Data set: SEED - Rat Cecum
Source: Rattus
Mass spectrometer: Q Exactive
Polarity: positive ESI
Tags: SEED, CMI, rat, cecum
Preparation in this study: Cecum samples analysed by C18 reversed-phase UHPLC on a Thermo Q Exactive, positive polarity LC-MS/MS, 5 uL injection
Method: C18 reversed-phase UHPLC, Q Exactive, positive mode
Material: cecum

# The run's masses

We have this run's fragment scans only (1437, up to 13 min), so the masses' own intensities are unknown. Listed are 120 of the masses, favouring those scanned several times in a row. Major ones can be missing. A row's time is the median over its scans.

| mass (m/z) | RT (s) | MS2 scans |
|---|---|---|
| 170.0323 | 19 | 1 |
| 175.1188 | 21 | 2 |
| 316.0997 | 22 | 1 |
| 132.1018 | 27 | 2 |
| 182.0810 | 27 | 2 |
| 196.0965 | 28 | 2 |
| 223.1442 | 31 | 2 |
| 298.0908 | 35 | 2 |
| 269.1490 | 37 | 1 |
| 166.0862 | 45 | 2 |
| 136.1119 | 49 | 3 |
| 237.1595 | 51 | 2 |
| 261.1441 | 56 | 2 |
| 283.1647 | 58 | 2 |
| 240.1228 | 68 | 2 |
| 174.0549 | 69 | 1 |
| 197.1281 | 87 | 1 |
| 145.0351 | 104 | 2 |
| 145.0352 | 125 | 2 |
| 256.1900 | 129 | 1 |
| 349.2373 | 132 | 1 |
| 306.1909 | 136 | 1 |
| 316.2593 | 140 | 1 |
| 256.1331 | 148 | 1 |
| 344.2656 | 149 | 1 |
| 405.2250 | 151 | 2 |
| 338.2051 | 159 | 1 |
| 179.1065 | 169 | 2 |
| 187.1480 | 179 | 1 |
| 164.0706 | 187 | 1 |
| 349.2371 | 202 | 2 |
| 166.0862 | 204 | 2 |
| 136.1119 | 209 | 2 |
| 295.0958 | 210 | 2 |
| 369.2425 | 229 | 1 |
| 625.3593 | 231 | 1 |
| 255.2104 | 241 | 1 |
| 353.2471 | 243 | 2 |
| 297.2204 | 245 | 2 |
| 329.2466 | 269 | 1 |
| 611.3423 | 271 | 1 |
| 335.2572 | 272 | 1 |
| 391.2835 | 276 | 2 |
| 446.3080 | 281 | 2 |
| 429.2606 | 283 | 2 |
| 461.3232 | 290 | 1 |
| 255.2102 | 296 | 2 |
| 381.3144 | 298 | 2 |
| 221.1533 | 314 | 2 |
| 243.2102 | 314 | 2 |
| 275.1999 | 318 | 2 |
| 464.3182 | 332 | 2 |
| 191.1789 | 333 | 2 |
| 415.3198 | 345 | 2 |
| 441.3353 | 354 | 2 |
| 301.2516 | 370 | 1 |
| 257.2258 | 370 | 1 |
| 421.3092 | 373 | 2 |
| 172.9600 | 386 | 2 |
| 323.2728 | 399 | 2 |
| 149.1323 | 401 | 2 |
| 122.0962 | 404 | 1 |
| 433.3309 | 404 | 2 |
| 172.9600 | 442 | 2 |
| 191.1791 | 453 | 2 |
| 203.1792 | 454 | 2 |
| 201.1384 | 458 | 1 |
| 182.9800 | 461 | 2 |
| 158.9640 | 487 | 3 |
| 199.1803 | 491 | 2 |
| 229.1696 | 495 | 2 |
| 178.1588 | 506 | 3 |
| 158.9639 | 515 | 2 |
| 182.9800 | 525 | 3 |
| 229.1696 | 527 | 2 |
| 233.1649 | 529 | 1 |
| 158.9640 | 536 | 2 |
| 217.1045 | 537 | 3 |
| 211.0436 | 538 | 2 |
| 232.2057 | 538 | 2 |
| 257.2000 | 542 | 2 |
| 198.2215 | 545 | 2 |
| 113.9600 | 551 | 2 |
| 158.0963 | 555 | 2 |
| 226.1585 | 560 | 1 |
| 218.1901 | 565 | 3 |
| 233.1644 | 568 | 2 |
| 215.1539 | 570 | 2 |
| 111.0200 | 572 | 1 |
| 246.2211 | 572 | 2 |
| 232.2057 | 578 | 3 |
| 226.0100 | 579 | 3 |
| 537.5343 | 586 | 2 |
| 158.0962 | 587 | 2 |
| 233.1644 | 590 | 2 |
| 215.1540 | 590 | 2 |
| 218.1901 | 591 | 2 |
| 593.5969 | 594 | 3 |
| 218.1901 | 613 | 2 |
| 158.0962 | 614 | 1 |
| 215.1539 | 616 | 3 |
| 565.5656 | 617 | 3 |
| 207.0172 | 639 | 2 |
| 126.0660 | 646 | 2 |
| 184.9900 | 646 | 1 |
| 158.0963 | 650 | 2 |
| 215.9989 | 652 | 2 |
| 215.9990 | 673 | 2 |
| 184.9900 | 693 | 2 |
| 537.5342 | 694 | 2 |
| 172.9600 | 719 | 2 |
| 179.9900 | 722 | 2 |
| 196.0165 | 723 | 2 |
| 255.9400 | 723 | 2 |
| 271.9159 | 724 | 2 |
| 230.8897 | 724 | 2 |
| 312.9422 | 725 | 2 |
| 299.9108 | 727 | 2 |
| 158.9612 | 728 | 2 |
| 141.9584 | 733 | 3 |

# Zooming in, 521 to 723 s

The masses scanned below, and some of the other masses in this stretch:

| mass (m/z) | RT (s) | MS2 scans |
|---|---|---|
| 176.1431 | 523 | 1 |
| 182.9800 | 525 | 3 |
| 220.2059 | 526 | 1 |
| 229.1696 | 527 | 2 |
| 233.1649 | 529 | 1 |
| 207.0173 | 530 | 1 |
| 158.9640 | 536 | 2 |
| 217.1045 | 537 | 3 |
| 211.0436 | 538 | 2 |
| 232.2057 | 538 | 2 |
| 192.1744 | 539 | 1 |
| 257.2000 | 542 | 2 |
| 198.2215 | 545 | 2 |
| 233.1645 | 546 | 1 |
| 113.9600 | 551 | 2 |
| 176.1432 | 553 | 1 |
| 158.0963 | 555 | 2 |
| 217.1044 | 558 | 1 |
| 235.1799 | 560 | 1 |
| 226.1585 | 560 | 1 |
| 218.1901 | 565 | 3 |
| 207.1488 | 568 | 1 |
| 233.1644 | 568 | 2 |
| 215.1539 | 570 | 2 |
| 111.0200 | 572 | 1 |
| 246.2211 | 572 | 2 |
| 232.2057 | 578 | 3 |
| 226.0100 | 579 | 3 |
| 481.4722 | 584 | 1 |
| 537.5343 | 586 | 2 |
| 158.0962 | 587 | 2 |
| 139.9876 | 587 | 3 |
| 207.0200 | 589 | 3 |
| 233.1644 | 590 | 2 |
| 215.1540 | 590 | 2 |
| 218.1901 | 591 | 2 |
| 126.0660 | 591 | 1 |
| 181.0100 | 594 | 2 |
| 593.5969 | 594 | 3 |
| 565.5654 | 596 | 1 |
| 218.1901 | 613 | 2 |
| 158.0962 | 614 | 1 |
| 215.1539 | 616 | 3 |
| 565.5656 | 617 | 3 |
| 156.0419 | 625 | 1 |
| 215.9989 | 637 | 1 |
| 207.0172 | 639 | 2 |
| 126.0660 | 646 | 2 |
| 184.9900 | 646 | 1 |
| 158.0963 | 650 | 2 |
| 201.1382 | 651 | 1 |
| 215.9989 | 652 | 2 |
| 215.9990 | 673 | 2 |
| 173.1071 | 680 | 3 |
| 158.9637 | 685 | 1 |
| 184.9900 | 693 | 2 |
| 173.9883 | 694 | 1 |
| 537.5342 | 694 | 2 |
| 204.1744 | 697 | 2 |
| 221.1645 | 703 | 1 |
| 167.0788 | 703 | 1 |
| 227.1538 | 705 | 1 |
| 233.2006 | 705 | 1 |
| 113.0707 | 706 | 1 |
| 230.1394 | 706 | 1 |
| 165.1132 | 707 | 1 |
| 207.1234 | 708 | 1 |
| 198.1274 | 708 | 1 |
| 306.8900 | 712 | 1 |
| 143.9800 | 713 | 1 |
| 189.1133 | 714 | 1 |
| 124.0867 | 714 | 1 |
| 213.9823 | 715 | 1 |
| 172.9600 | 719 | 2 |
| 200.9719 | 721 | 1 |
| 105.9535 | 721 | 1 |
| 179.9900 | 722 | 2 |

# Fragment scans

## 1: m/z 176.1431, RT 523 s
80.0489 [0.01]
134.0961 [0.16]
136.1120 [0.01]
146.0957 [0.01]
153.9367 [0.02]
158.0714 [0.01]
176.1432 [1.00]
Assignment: Fragment formulas: 146.0957 C10H12N+, 136.1120 C9H14N+, 134.0961 C9H12N+, 80.0489 C5H6N+. Ion formula C12H18N+; adduct and structure open.

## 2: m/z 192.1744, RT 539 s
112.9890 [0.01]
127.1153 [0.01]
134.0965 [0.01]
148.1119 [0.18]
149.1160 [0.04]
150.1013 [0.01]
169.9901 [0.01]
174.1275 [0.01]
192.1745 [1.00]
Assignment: Ion formula C13H22N+; adduct and structure open.

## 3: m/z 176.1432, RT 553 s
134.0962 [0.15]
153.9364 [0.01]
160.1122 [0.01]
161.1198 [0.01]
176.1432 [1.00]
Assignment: Peaks explained: 160.1122 C11H14N+, 134.0962 C9H12N+. Ion formula C12H18N+; adduct and structure open.

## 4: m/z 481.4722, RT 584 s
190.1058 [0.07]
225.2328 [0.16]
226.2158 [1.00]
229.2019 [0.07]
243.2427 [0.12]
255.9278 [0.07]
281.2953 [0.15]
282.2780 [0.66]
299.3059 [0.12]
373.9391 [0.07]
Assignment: Fragments: 282.2780 C18H36NO+, 281.2953 C18H37N2+, 226.2158 C14H28NO+, 225.2328 C14H29N2+. C30H61N2O2+; most likely C30H60N2O2 as [M+H]+. No structure assigned.
Candidates for C30H60N2O2 [M+H]+, with the chance of each: CCCCCCCCCCCCCCCC(=O)NCCNC(=O)CCCCCCCCCCC (in silico) 18%; other 82%

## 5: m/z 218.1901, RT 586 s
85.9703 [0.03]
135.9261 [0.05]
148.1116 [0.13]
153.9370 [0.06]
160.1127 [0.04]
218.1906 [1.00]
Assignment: Assigned ions: 160.1127 C11H14N+, 148.1116 C10H14N+. C15H24N+; most likely C15H23N as [M+H]+. No structure assigned.
Candidates for C15H23N [M+H]+, with the chance of each: 3,5,5,8,8-pentamethyl-6,7-dihydronaphthalen-2-amine, Cc1cc2c(cc1N)C(C)(C)CCC2(C)C 41%; Myrmicarin 217, CCCc1c(CC)c2n3c1CCC3CCC2 5%; other 54%

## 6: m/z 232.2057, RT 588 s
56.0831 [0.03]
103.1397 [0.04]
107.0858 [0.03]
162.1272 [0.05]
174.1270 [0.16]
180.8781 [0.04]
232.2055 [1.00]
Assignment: Assigned product ions: 174.1270 C12H16N+, 162.1272 C11H16N+. Ion formula C16H26N+; adduct and structure open.
Candidates for C16H25N [M+H]+, with the chance of each: 5-ethyl-2,3,3-trimethyl-1-propyl-2H-indole, CCCN1c2ccc(CC)cc2C(C)(C)C1C 6%; CC1=CC2C(C(C)C)CCC(C)(C#N)C2CC1 4%; other 90%

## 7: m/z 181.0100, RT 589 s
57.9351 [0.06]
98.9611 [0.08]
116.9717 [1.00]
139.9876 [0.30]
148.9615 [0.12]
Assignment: Reads as inorganic or metal-containing ion.

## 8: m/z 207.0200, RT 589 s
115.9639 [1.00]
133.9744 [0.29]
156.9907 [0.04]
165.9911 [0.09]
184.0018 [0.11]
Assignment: Reads as inorganic or metal-containing ion. A better scan would help confirm this.

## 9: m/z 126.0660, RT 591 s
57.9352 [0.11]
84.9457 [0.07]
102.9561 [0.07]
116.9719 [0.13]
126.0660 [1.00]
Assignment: Tentative composition C5H8N3O+.

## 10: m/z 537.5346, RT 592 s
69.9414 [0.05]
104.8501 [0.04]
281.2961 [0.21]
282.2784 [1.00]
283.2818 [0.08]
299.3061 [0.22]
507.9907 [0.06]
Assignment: Assigned product ions: 299.3061 C18H39N2O+, 282.2784 C18H36NO+. Tentatively N-[2-(hexadecanoylamino)ethyl]hexadecanamide, CCCCCCCCCCCCCCCC(=O)NCCNC(=O)CCCCCCCCCCCCCCC or a related isomer (C34H68N2O2, [M+H]+).

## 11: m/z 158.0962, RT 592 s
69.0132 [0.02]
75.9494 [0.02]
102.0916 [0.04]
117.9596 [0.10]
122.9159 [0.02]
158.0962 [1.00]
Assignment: Reads as inorganic or metal-containing ion. A better scan would help confirm this.

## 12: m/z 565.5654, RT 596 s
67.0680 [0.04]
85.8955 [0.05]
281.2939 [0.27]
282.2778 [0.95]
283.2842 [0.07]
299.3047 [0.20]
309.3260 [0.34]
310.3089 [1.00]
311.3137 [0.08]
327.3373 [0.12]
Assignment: Fragments: 310.3089 C20H40NO+, 309.3260 C20H41N2+, 282.2778 C18H36NO+. Likely N-[2-(hexadecanoylamino)ethyl]octadecanamide, CCCCCCCCCCCCCCCCCC(=O)NCCNC(=O)CCCCCCCCCCCCCCC or a close isomer (C36H72N2O2, [M+H]+). Class: Fatty Acyls.

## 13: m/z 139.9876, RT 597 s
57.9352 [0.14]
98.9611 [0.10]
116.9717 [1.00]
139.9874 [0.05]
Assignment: Reads as inorganic or metal-containing ion.

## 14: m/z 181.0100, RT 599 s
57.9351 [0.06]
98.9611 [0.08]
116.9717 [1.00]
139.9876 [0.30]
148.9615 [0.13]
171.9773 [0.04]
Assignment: Reads as inorganic or metal-containing ion.

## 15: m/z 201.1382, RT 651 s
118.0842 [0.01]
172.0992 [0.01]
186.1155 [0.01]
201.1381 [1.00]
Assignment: C13H17N2+; most likely C13H16N2 as [M+H]+. No structure assigned.

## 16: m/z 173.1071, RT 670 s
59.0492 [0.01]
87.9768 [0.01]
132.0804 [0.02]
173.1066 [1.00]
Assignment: Ion formula C11H13N2+; adduct and structure open.

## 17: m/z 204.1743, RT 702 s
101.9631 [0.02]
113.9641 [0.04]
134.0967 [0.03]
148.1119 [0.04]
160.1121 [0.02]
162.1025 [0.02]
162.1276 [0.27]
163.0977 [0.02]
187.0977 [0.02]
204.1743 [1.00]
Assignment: Peaks explained: 162.1276 C11H16N+, 160.1121 C11H14N+, 148.1119 C10H14N+, 134.0967 C9H12N+. Ion formula C14H22N+; adduct and structure open.

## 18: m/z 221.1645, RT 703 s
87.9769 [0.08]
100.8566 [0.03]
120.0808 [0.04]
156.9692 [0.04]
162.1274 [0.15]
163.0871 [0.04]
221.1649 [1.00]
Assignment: Assigned ions: 162.1274 C11H16N+, 120.0808 C8H10N+. Ion formula C13H21N2O+; adduct and structure open.
Candidates for C13H20N2O [M+H]+, with the chance of each: 3-(1-phenylpropan-2-ylamino)butanamide, CC(CC(N)=O)NC(C)Cc1ccccc1 11%; other 89%

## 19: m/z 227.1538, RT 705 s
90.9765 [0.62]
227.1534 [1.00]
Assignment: Tentative composition C15H19N2+.

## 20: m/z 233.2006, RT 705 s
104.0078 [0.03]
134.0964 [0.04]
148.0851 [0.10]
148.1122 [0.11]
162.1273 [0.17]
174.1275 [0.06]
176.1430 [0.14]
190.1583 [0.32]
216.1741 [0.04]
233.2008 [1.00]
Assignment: Fragment formulas: 190.1583 C13H20N+, 176.1430 C12H18N+, 162.1273 C11H16N+. C15H25N2+; most likely C15H24N2 as [M+H]+. No structure assigned.

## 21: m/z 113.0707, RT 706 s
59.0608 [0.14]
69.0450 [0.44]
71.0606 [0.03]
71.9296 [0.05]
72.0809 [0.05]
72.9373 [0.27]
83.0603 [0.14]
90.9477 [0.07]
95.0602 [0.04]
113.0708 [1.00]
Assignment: Fragments: 83.0603 C4H7N2+, 69.0450 C3H5N2+, 59.0608 C2H7N2+. C5H9N2O+; most likely C5H8N2O as [M+H]+. No structure assigned.
Candidates for C5H8N2O [M+H]+, with the chance of each: OCCn1ccnc1 18%; other 82%

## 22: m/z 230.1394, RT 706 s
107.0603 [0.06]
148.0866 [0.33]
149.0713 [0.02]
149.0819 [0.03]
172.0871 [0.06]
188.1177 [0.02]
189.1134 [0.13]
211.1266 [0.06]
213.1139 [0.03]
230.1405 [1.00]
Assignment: Assigned ions: 213.1139 C12H13N4+, 189.1134 C10H13N4+, 172.0871 C10H10N3+, 149.0819 C7H9N4+, 148.0866 C8H10N3+, 107.0603 C6H7N2+. Ion formula C12H16N5+; adduct and structure open. Class: Diazines.

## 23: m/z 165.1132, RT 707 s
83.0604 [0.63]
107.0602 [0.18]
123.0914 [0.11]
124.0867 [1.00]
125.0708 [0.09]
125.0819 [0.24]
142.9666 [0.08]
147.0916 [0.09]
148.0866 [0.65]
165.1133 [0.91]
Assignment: Peaks explained: 148.0866 C8H10N3+, 124.0867 C6H10N3+. Ion formula C8H13N4+; adduct and structure open.

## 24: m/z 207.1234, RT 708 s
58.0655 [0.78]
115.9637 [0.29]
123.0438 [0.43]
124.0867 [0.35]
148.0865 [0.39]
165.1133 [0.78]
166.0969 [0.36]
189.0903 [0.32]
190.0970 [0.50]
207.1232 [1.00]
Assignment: Fragments: 190.0970 C10H12N3O+, 165.1133 C8H13N4+, 148.0865 C8H10N3+, 58.0655 C3H8N+. Ion formula C10H15N4O+; adduct and structure open.

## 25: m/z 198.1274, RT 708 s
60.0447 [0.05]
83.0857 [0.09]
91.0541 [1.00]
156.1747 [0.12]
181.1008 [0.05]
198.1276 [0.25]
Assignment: Assigned ions: 181.1008 C14H13+, 91.0541 C7H7+, 83.0857 C6H11+. Ion formula C14H16N+; adduct and structure open. Class: Benzene and substituted derivatives.

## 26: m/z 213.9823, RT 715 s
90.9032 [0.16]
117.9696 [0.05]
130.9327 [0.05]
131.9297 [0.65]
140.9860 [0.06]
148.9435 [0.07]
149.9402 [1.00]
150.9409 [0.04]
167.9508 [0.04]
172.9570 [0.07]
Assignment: Reads as inorganic or metal-containing ion.

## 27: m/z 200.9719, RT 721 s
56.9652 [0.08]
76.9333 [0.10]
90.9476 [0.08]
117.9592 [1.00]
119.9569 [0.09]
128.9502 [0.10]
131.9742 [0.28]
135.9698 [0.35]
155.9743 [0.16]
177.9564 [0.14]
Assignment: Reads as inorganic or metal-containing ion.

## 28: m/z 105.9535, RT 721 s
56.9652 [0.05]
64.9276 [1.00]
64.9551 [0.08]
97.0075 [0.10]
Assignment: Reads as inorganic or metal-containing ion. A better scan would help confirm this.

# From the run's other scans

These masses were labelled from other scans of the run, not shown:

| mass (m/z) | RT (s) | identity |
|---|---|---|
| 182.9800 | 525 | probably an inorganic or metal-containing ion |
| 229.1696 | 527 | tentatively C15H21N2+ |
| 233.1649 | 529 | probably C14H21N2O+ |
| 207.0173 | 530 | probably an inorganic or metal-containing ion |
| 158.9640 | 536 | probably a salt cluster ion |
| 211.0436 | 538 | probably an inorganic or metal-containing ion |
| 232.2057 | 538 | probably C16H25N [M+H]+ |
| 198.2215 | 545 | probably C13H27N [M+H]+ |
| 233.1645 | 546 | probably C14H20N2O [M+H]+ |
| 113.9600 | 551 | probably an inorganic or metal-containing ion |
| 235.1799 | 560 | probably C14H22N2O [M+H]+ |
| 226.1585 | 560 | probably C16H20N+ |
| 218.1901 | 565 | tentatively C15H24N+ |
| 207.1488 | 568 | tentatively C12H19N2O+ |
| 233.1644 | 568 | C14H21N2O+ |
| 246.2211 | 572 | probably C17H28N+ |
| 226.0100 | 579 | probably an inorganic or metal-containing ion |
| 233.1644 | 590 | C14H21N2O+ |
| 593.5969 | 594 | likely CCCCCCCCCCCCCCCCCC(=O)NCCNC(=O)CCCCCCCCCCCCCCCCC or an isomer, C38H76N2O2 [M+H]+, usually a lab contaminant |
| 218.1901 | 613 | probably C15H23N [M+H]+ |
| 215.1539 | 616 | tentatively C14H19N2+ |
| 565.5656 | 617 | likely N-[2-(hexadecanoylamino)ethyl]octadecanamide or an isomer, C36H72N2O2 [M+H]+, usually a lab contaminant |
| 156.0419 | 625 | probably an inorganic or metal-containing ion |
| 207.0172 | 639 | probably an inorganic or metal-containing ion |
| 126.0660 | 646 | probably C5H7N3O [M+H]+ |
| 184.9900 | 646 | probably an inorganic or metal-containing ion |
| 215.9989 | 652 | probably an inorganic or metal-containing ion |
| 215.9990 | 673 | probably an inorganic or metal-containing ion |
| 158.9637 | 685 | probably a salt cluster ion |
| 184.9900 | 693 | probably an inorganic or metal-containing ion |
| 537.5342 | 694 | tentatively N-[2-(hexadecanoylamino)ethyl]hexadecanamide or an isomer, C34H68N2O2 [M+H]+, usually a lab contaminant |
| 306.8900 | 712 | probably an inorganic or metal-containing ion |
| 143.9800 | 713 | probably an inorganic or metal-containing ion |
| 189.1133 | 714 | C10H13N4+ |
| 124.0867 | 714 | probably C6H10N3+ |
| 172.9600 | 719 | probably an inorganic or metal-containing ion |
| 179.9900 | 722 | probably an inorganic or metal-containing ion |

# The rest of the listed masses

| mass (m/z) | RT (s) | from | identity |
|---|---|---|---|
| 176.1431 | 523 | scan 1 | C12H18N+ |
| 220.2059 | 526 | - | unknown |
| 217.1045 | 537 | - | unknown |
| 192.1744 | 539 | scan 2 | C13H22N+ |
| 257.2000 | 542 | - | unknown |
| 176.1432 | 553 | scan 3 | C12H18N+ |
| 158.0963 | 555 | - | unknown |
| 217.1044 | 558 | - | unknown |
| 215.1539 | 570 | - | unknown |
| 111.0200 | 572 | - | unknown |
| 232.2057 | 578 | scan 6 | C16H26N+ |
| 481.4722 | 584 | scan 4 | probably C30H60N2O2 [M+H]+ |
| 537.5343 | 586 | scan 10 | tentatively N-[2-(hexadecanoylamino)ethyl]hexadecanamide or an isomer, C34H68N2O2 [M+H]+, usually a lab contaminant |
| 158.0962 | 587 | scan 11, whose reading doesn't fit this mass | unknown |
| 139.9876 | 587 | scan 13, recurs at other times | probably an inorganic or metal-containing ion (perhaps background, or a peak's tail) |
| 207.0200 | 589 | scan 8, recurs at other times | probably an inorganic or metal-containing ion (perhaps background, or a peak's tail) |
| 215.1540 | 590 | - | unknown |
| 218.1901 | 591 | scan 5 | probably C15H23N [M+H]+ |
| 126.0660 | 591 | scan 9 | tentatively C5H8N3O+ |
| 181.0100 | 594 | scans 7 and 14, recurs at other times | probably an inorganic or metal-containing ion (perhaps background, or a peak's tail) |
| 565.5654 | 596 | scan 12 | likely N-[2-(hexadecanoylamino)ethyl]octadecanamide or an isomer, C36H72N2O2 [M+H]+, usually a lab contaminant |
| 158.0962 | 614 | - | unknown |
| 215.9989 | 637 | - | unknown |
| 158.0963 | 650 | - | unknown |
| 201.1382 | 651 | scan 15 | probably C13H16N2 [M+H]+ |
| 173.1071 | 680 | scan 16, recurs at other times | C11H13N2+ (perhaps background, or a peak's tail) |
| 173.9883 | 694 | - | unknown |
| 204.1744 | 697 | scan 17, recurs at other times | C14H22N+ (perhaps background, or a peak's tail) |
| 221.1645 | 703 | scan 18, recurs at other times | C13H21N2O+ (perhaps background, or a peak's tail) |
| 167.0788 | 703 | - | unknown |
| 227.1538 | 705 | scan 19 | tentatively C15H19N2+ |
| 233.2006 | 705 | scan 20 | probably C15H24N2 [M+H]+ |
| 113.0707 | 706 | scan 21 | probably C5H8N2O [M+H]+ |
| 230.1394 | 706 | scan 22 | C12H16N5+ |
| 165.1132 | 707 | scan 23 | C8H13N4+ |
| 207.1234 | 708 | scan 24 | C10H15N4O+ |
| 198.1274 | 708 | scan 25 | C14H16N+ |
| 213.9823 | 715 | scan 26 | probably an inorganic or metal-containing ion |
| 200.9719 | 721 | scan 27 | probably an inorganic or metal-containing ion |
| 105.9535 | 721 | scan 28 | probably an inorganic or metal-containing ion |